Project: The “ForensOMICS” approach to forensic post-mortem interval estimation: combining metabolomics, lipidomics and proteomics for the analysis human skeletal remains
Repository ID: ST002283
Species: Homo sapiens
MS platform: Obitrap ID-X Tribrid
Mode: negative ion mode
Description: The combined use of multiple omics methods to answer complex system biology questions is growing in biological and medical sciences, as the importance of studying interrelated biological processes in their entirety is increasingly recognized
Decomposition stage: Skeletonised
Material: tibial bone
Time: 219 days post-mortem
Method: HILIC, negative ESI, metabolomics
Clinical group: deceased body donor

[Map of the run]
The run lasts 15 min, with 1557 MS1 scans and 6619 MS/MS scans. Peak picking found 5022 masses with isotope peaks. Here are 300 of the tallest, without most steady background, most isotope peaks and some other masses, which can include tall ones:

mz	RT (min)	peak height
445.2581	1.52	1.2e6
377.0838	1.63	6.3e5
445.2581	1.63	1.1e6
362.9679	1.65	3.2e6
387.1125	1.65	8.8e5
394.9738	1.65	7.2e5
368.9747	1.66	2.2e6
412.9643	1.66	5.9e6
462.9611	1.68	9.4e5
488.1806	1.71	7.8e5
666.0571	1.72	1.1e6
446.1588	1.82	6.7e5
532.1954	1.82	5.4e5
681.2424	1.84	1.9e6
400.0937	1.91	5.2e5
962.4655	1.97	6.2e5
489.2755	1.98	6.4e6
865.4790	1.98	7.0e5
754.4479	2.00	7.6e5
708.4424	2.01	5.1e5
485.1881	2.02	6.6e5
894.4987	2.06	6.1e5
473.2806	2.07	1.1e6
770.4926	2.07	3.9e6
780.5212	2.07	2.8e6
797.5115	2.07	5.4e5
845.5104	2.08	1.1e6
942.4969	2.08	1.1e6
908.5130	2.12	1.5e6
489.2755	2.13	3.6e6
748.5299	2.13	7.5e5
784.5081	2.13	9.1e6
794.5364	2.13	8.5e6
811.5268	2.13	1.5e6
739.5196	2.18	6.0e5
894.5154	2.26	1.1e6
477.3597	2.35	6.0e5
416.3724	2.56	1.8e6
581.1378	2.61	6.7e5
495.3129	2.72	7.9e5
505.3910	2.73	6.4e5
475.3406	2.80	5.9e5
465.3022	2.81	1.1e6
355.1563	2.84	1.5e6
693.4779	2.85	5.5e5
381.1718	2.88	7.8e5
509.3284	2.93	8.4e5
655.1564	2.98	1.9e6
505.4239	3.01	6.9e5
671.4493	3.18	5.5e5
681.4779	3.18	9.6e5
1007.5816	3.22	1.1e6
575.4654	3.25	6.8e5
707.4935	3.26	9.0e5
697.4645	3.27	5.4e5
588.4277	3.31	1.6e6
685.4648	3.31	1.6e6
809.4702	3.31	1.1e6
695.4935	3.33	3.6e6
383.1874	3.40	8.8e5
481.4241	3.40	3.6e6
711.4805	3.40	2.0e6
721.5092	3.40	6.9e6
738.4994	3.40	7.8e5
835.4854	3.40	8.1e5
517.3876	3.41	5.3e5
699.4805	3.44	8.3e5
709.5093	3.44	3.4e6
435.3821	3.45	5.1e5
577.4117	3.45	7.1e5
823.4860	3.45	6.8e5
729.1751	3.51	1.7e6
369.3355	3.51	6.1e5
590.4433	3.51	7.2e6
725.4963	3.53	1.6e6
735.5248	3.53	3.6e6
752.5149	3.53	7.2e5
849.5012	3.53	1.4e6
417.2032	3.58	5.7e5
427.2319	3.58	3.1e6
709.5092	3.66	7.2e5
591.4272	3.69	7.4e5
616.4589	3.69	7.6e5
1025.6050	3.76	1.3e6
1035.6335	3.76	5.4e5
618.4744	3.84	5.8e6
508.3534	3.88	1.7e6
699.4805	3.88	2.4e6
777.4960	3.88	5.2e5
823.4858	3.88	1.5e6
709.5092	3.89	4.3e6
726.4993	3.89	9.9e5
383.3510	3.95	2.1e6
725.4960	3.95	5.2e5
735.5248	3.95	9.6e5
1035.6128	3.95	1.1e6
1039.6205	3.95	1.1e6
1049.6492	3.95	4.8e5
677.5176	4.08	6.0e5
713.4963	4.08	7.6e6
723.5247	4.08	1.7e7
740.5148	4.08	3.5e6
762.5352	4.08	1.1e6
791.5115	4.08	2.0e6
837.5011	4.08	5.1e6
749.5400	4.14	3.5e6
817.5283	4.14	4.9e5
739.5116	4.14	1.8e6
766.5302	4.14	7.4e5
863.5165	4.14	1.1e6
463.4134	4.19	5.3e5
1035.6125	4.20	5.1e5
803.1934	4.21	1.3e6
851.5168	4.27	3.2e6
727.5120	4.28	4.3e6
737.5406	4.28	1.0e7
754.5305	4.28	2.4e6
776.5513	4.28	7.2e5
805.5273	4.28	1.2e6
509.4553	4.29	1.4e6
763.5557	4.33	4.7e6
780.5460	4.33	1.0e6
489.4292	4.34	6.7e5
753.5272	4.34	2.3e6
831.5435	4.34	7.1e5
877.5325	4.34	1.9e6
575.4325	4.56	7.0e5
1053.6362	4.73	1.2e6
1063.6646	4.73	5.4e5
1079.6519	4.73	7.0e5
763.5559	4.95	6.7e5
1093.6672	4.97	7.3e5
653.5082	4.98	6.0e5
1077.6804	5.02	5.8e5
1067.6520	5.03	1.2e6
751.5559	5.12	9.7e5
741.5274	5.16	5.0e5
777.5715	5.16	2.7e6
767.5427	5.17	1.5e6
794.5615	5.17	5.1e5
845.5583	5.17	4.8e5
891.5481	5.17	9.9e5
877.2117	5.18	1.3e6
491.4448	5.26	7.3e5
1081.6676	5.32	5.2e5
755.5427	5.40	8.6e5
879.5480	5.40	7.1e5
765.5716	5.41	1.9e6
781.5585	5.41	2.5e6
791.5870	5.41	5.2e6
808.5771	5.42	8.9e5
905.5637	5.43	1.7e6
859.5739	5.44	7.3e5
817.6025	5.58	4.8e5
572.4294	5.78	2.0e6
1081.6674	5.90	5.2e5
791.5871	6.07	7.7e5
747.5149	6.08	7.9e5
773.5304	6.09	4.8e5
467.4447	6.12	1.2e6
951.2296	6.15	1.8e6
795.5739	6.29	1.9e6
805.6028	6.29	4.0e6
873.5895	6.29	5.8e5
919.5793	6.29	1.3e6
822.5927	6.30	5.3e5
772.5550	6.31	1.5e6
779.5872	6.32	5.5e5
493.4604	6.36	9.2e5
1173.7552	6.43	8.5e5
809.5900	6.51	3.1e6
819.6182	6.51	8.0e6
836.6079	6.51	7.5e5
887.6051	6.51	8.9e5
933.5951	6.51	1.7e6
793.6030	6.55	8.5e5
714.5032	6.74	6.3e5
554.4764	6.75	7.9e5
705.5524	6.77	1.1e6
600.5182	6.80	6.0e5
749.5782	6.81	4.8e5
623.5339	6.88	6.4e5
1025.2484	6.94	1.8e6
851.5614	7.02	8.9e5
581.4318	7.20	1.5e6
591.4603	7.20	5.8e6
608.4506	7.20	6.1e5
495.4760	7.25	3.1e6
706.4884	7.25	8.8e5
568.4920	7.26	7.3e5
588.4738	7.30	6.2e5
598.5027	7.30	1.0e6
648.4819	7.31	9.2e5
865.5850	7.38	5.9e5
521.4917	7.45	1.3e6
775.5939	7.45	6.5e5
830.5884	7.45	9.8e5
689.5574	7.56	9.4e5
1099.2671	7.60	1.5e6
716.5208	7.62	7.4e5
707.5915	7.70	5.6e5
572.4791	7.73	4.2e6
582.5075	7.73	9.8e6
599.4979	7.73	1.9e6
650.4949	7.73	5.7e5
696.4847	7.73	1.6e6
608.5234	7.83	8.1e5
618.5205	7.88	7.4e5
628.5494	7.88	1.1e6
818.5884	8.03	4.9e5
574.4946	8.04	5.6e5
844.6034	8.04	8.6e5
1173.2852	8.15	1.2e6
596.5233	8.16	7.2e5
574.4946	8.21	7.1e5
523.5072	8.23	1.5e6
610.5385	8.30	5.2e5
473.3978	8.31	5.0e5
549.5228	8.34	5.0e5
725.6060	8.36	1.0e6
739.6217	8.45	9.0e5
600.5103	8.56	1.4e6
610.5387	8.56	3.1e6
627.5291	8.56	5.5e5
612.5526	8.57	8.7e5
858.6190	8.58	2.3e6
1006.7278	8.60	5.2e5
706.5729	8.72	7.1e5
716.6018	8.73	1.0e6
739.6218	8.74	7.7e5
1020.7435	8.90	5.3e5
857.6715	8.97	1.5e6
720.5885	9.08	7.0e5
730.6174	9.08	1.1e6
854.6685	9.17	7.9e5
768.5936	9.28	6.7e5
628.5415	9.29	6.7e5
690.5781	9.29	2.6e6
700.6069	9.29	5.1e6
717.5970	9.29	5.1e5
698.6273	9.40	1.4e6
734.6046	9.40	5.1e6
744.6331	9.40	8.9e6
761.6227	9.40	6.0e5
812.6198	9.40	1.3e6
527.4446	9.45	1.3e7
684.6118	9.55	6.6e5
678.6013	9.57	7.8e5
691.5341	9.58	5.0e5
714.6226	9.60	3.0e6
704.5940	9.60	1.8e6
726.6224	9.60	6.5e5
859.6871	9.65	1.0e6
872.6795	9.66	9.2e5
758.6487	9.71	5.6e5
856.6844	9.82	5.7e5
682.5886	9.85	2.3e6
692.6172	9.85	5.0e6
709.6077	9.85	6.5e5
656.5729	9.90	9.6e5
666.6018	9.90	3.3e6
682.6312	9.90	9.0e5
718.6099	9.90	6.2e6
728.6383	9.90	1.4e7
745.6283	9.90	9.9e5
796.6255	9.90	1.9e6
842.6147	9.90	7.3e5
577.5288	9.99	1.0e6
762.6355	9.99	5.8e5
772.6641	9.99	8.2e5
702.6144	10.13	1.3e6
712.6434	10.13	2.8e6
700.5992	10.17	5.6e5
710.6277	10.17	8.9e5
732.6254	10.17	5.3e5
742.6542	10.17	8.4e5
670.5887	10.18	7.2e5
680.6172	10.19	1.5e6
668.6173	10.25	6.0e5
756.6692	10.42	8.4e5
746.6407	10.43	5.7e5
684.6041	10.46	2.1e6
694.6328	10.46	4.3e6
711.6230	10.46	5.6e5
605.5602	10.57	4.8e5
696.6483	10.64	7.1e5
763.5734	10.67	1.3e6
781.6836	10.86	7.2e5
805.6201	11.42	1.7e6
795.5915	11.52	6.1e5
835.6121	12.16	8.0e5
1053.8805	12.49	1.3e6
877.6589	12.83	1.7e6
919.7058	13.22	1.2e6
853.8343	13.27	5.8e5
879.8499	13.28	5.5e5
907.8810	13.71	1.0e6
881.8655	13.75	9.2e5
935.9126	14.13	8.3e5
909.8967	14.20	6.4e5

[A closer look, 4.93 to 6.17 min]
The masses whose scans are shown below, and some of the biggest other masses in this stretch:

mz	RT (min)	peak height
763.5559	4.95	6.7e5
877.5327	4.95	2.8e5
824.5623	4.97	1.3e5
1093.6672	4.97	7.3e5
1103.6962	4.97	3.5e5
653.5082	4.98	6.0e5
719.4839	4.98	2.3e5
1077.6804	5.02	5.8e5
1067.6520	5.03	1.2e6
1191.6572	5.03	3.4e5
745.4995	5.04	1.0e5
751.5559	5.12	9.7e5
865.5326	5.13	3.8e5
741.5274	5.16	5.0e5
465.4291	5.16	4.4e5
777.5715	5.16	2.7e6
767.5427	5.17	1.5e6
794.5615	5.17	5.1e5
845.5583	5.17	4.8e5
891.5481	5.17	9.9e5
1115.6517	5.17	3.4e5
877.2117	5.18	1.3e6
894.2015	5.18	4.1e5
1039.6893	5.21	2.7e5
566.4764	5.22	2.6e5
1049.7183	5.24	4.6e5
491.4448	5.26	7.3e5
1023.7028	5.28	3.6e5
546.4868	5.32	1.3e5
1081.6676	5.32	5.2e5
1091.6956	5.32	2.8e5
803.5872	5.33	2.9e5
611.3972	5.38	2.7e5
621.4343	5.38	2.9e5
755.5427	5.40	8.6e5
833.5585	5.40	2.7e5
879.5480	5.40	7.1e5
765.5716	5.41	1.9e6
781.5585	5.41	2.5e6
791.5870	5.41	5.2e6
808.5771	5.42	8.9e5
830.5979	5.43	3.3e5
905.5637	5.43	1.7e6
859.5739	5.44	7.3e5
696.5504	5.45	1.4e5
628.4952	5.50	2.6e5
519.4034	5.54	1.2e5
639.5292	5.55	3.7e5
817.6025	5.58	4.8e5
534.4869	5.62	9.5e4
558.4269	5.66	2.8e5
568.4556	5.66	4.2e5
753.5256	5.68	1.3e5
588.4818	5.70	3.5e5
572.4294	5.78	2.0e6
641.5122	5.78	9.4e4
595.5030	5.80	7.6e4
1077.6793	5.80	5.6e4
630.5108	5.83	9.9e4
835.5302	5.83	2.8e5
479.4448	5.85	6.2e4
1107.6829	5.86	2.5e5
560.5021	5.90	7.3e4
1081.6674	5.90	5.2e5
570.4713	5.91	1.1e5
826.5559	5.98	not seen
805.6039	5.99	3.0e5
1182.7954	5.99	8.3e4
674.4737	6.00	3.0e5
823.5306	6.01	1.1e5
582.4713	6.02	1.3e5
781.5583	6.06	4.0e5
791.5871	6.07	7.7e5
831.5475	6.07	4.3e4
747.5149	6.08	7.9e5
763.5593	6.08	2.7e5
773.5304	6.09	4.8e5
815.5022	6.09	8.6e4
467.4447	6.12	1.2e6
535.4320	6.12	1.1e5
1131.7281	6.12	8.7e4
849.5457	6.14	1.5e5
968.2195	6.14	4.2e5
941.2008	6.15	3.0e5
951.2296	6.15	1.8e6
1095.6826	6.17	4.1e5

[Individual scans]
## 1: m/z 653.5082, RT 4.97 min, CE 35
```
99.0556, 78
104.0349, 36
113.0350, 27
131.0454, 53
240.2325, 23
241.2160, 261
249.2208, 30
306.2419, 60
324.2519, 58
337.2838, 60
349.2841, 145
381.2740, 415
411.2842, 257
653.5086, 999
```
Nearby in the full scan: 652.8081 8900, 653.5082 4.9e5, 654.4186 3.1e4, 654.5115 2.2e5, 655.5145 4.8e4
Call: Composition C37H69N2O7-; not identified further. (p = 1.00) Class: Carboxylic acids and derivatives.

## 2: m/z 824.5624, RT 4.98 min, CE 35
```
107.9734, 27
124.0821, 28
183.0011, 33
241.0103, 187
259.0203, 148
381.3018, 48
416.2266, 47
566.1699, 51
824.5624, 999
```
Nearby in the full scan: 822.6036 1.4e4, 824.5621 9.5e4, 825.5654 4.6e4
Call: Likely formula C42H84NO12P ([M-H]-, ion C42H83NO12P-). (p = 0.75)

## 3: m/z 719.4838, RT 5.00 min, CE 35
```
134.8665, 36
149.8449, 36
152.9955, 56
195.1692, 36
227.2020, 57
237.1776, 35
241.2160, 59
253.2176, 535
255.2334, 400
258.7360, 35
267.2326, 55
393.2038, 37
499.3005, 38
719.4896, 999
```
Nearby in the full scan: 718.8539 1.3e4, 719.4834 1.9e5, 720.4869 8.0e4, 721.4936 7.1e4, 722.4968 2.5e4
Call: Level 3: PG 16:0_16:1 | C38H73O10P | [M-H]-.

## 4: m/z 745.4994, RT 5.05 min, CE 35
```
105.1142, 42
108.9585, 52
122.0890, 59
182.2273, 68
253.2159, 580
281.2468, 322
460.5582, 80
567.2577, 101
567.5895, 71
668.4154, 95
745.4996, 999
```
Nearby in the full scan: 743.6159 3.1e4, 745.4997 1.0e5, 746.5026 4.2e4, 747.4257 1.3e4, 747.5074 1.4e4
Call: Likely formula C40H75O10P ([M-H]-, ion C40H74O10P-). (p = 0.75)

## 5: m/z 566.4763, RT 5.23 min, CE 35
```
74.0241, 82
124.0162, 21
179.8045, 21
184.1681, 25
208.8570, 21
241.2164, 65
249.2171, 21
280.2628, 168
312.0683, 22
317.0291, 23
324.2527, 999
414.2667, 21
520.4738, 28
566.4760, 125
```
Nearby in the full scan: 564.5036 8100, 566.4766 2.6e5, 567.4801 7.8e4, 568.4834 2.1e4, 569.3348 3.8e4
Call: Likely formula C34H65NO5 ([M-H]-, ion C34H64NO5-). (p = 0.98). Class: Carboxylic acids and derivatives.
Ranked candidates for C34H65NO5 [M-H]-: CC(C)CCCCCCCCCCCC(=O)OC(CCCCCCCCCCCC(C)C)CC(=O)NCC(=O)O: 46% | NAGly 15:0/17:0, CCCCCCCCCCCCCCC(=O)OC(CCCCCCCC)CCCCCCCC(=O)NCC(=O)O: 8% | none of these: 46%

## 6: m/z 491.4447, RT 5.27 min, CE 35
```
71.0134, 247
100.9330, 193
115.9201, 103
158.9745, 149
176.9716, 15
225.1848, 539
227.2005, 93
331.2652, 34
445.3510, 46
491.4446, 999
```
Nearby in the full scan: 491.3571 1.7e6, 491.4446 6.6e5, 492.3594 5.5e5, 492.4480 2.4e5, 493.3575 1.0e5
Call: Tentative composition C32H59O3-. (p = 0.64) The spectrum may be mixed.
Ranked candidates for C32H60O3 [M-H]-: CCCCC=CCCCCCCCC(=O)OCCCCCCCCC=CCC(O)CCCCCC (in silico): 10% | 14-hydroxytetradecyl (9Z,12Z)-octadeca-9,12-dienoate, CCCCCC=CCC=CCCCCCCCC(=O)OCCCCCCCCCCCCCCO: 8% | [(Z)-tetradec-9-enoyl] octadecanoate, CCCCC=CCCCCCCCC(=O)OC(=O)CCCCCCCCCCCCCCCCC: 5% | none of these: 77%

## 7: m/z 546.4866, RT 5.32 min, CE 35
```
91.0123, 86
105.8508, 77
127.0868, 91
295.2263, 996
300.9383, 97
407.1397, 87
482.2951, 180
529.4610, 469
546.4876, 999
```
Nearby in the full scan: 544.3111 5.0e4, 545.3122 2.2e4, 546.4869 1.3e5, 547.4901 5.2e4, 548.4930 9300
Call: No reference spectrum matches. Candidate ion formulas, none certain: C35H64NO3- 0.83. The first would be C35H65NO3 as [M-H]-. Precursor loses NH3 to 529.4610.

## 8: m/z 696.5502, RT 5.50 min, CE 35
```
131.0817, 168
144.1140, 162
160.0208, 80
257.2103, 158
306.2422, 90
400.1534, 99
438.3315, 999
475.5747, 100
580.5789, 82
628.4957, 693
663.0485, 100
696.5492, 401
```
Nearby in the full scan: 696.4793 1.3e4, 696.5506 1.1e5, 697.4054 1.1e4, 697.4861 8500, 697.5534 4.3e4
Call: Tentative composition C39H74N3O7-. (p = 0.69).
Ranked candidates for C39H75N3O7 [M-H]-: CC(C)CCCCCCCCCCCC(CC(=O)NCC(=O)NC(CCCN)C(=O)O)OC(=O)C(O)CCCCCCCCCCC(C)C: 8% | CC(C)CCCCCCCCCCCC(CC(=O)NCC(=O)NC(CCCN)C(=O)O)OC(=O)CC(O)CCCCCCCCCC(C)C (in silico): 4% | none of these: 88%

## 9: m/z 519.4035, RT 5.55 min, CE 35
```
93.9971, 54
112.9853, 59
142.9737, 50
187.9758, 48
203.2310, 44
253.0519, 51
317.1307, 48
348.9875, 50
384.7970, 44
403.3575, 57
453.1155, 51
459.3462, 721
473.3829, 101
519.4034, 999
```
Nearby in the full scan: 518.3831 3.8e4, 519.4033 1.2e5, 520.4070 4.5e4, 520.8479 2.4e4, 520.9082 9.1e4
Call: Tentative composition C32H55O5-. This scan alone may not settle the call. (p = 0.71)

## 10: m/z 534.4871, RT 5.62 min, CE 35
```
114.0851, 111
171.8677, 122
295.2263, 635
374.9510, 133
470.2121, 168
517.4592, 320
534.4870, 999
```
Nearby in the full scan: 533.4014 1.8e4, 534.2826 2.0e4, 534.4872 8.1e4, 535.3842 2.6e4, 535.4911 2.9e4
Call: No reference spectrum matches. Candidate ion formulas, none certain: C34H64NO3- 0.83. The first would be C34H65NO3 as [M-H]-. If C34H64NO3-: assigned product ions: 517.4592 C34H61O3-, 295.2263 C18H31O3-. Precursor loses NH3 to 517.4592.

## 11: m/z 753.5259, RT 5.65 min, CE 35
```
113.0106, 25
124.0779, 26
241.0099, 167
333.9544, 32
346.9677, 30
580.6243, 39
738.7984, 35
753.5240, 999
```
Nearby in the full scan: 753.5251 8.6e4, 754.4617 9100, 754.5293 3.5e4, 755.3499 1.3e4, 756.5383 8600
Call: Likely formula C37H72N2O6 ([M+CF3COO]-, ion C39H72F3N2O8-). This ion alone may not settle the call. (p = 0.76)

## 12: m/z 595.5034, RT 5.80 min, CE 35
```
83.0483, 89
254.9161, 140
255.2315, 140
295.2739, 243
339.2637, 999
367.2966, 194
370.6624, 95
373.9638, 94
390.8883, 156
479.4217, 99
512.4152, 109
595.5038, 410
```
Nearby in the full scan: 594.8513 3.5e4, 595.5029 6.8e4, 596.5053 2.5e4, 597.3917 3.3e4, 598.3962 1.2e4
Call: Tentatively CCCCCCCCCCCCCCCC(=O)OC(CCCCCC)CCCCCCC(=O)NC(CCCN)C(=O)O or a related isomer (C35H68N2O5, [M-H]-). (p = 0.52). Class: Carboxylic acids and derivatives.
Ranked candidates for C35H68N2O5 [M-H]-: CCCCCCCCCCCCCCCC(=O)OC(CCCCCC)CCCCCCC(=O)NC(CCCN)C(=O)O: 28% | CCCCCCCCCCCCCCCC(=O)OC(CCCCCCCCCCC)CC(=O)NC(CCCN)C(=O)O (in silico): 7% | none of these: 65%

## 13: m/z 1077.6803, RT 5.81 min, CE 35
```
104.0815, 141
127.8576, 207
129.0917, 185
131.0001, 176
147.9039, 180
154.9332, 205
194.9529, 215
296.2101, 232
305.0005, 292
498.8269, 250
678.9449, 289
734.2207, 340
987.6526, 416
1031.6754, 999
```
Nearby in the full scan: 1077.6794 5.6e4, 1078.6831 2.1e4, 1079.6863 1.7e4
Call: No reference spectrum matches. No formula scored well. Precursor loses CH2O2 to 1031.6754.

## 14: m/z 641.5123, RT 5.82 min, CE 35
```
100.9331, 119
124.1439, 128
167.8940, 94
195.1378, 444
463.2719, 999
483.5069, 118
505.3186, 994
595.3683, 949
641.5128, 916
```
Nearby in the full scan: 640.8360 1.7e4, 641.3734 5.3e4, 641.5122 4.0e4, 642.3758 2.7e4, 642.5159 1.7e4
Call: Composition C36H69N2O7-; not identified further. This ion alone may not settle the call. Much of the strong signal is not assigned to this ion. The spectrum may be mixed.

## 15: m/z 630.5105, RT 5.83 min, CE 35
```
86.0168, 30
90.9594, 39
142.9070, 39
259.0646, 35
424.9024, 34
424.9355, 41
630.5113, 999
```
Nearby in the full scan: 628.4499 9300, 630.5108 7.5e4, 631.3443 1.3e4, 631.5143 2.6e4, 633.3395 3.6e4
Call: Reads as inorganic or metal-containing ion. (p = 0.65)

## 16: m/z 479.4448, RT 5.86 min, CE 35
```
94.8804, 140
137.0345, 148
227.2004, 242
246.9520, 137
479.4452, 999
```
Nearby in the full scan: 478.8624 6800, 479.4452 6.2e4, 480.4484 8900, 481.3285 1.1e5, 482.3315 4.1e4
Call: Tentative composition C31H59O3-. This scan alone may not settle the call.

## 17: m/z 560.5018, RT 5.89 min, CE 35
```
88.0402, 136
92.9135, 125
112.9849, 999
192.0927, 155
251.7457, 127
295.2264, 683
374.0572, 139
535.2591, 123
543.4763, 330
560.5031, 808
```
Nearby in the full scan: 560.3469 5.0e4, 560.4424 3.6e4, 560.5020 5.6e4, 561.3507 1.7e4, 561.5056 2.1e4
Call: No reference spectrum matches. No formula scored well. Precursor loses NH3 to 543.4763. The spectrum may be mixed.

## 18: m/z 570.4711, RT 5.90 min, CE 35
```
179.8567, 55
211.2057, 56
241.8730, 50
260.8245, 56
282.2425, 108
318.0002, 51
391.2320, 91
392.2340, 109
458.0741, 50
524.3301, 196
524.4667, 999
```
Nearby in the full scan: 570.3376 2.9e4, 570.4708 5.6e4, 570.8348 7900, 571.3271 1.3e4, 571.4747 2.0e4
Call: Tentative composition C33H64NO6-. (p = 0.71)

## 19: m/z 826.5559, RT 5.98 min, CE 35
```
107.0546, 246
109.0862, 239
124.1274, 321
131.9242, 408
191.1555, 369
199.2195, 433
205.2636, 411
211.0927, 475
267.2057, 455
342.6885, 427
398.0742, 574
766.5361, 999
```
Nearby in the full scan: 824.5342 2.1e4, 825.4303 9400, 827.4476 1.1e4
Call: Likely the lipid PE 38:4 (C43H78NO8P, [M+CH3COO]-). Much of the strong signal is not assigned to this ion.

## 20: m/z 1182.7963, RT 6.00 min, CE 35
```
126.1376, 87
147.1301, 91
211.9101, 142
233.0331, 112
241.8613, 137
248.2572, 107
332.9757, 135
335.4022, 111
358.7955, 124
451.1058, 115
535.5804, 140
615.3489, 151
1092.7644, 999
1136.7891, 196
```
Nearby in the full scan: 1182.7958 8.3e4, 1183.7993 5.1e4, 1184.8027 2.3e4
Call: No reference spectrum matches. No formula scored well. Precursor loses CH2O2 to 1136.7891.

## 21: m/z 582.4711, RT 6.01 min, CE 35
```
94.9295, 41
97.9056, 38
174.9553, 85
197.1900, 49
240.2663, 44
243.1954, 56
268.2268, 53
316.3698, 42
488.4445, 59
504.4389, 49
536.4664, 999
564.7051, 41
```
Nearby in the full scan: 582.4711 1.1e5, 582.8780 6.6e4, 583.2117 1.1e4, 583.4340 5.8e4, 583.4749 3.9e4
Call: Composition C34H64NO6-; not identified further. (p = 0.99)

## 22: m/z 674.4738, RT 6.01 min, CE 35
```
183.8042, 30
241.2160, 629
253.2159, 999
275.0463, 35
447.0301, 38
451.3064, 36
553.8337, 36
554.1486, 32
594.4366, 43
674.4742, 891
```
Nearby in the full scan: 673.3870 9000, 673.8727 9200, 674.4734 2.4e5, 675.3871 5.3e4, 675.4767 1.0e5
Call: Fragment formulas: 253.2159 C16H29O2-, 241.2160 C15H29O2-. A weak lead: PE 31:1, C36H70NO8P, [M-H]-. (p = 0.64)

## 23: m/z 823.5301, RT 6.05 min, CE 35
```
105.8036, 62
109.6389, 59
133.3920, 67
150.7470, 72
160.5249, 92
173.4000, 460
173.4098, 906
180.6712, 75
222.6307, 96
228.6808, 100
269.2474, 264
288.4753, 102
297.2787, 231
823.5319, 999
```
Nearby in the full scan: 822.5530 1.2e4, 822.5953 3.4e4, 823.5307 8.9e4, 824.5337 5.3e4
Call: Tentative composition C42H80O13P-. This scan alone may not settle the call. Much of the strong signal is not assigned to this ion.

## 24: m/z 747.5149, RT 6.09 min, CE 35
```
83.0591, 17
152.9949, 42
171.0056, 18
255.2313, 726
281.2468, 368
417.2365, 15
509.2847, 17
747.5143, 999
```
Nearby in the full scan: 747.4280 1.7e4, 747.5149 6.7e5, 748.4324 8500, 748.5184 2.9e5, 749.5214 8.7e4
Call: Peaks explained: 281.2468 C18H33O2-, 255.2313 C16H31O2-, 152.9949 C3H6O5P-. phosphatidylglycerol (or its isomer BMP); PG 16:0_18:1; C40H77O10P; [M-H]-.

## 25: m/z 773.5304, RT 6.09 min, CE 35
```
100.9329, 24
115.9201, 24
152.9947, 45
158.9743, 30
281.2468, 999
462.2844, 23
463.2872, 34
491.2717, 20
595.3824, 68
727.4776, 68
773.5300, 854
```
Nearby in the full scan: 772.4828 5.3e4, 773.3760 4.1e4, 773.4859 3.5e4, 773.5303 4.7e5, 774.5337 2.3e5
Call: Fragment formulas: 281.2468 C18H33O2-, 152.9947 C3H6O5P-. [M-H]- of PG 18:1_18:1, C42H79O10P (rule-based lipid annotation). Double-bond positions are not determined.

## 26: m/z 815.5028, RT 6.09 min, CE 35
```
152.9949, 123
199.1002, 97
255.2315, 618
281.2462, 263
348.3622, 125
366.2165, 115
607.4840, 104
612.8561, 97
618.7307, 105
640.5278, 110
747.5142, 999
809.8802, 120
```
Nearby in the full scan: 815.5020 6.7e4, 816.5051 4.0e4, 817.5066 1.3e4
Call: Appears at about the same time as scan 24, and the two masses fit one molecule, C40H77O10P, as [M-H]- there and [M-H+HCOONa]- here. So this ion is probably C41H77NaO12P-.

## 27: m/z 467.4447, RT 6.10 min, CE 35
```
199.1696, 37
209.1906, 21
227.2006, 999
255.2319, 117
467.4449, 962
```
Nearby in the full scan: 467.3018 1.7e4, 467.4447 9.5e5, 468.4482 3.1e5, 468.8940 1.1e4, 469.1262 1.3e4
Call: Fragments: 255.2319 C16H31O2-, 227.2006 C14H27O2-. Composition C30H59O3-; not identified further. (p = 0.91) Class: Fatty Acyls.

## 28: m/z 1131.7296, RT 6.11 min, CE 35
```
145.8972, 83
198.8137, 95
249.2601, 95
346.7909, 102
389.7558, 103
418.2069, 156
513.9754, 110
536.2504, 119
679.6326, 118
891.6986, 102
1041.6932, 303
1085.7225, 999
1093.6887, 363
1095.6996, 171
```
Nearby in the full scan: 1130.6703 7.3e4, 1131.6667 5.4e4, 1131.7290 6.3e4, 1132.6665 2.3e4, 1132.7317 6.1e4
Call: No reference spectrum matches. No formula scored well. Precursor loses 2 H2O to 1095.6996, CH2O2 to 1085.7225.

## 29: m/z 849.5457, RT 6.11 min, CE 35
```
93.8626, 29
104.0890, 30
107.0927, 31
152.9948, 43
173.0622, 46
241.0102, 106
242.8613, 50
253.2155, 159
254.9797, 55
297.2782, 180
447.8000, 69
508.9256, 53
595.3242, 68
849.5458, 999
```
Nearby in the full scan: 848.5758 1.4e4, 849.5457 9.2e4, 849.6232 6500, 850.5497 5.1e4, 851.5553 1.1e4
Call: Lipid: PI 16:1_19:0 (C44H83O13P, [M-H]-).

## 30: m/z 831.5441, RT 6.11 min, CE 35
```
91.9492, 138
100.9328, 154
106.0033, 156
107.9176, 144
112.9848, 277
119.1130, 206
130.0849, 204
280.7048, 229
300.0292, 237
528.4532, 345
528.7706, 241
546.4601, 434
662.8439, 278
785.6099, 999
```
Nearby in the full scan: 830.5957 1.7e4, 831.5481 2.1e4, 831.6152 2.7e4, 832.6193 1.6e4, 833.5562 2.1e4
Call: Tentative composition C44H80O12P-. This ion alone may not settle the call. Much of the strong signal is not assigned to this ion. The spectrum may be mixed.

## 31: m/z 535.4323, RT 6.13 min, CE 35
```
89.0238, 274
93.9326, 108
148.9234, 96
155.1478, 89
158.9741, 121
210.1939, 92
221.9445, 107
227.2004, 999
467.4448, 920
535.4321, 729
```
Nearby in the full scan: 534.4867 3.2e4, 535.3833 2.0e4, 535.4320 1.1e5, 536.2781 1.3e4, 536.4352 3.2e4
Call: Tentative composition C31H60NaO5-. This ion alone may not settle the call. (p = 0.68)

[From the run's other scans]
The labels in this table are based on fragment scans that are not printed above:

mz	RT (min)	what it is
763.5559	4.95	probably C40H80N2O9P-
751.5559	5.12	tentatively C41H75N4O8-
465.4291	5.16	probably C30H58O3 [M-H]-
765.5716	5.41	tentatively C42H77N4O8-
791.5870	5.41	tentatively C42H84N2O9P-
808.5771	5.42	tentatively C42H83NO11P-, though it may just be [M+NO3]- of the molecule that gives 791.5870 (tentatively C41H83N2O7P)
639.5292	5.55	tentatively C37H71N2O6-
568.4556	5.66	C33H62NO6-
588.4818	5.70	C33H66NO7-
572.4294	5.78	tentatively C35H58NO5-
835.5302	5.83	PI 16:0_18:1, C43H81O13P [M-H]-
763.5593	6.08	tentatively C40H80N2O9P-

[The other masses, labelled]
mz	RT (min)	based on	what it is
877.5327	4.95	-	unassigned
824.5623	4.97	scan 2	probably C42H84NO12P [M-H]-
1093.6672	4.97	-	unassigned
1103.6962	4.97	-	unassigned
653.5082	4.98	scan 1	C37H69N2O7-
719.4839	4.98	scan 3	PG 16:0_16:1 or its isomer BMP, C38H73O10P [M-H]-
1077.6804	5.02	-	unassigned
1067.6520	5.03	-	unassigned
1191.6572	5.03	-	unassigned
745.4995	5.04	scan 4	probably C40H75O10P [M-H]-
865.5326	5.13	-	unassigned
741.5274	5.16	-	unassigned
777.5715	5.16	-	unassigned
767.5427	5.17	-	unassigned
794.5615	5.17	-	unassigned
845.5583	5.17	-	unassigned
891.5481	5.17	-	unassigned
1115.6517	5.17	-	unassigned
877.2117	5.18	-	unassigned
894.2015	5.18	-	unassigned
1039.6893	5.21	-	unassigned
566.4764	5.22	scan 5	probably C34H65NO5 [M-H]-
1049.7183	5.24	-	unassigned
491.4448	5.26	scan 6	tentatively C32H59O3- (the spectrum may be mixed)
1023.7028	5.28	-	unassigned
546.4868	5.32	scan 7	unassigned
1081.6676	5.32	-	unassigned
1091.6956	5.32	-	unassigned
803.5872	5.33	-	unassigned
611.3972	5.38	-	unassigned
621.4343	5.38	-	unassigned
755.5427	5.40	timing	probably [M+Cl]- of the molecule that gives 765.5716 (tentatively C41H76N4O6)
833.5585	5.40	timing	probably [M+HCOO+HCOONa]- of the molecule that gives 765.5716 (tentatively C41H76N4O6)
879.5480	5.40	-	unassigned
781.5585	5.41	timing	probably [M+Cl]- of the molecule that gives 791.5870 (tentatively C41H83N2O7P)
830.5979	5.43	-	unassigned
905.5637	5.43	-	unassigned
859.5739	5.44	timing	probably [M+HCOO+HCOONa]- of the molecule that gives 791.5870 (tentatively C41H83N2O7P)
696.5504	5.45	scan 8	tentatively C39H74N3O7-
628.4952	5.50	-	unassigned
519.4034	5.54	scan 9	tentatively C32H55O5-
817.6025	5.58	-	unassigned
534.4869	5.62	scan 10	unassigned
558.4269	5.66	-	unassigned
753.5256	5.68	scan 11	probably C37H72N2O6 [M+CF3COO]-
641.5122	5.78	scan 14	probably C36H69N2O7- (the spectrum may be mixed)
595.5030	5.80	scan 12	tentatively CCCCCCCCCCCCCCCC(=O)OC(CCCCCC)CCCCCCC(=O)NC(CCCN)C(=O)O or an isomer, C35H68N2O5 [M-H]-
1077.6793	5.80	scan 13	unassigned
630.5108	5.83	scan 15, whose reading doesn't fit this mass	unassigned
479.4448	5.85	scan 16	tentatively C31H59O3-
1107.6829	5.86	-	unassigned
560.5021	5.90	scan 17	unassigned
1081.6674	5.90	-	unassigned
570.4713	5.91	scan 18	tentatively C33H64NO6-
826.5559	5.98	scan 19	likely PE 38:4, C43H78NO8P [M+CH3COO]- (the spectrum may be mixed) (not in the survey scan, so doubtful)
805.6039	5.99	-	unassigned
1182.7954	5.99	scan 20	unassigned
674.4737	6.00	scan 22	tentatively PE 31:1, C36H70NO8P [M-H]-
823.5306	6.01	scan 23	tentatively C42H80O13P- (the spectrum may be mixed)
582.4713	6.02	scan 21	C34H64NO6-
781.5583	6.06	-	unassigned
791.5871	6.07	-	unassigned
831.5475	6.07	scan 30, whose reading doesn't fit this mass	unassigned
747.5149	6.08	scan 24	PG 16:0_18:1 or its isomer BMP, C40H77O10P [M-H]-
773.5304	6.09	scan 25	PG 18:1_18:1 or its isomer BMP, C42H79O10P [M-H]-
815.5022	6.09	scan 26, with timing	probably [M-H+HCOONa]- of the molecule that gives 747.5149 (PG 16:0_18:1 or its isomer BMP)
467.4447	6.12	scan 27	C30H59O3-
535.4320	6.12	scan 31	tentatively C31H60NaO5-
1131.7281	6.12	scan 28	unassigned
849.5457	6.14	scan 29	PI 16:1_19:0, C44H83O13P [M-H]-
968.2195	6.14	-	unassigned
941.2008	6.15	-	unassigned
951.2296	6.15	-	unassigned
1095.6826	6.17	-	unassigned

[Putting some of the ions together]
- At 5.41 min, 3 masses probably come from one molecule, C41H83N2O7P: 791.5870 [M+HCOO]-, 781.5585 [M+Cl]- and 859.5739 [M+HCOO+HCOONa]-.
- At 5.41 min, 3 masses probably come from one molecule, C41H76N4O6: 765.5716 [M+HCOO]-, 755.5427 [M+Cl]- and 833.5585 [M+HCOO+HCOONa]-.
- At 6.08 min, 2 masses probably come from one molecule, PG 16:0_18:1 or its isomer BMP (C40H77O10P): 747.5149 [M-H]- and 815.5022 [M-H+HCOONa]-.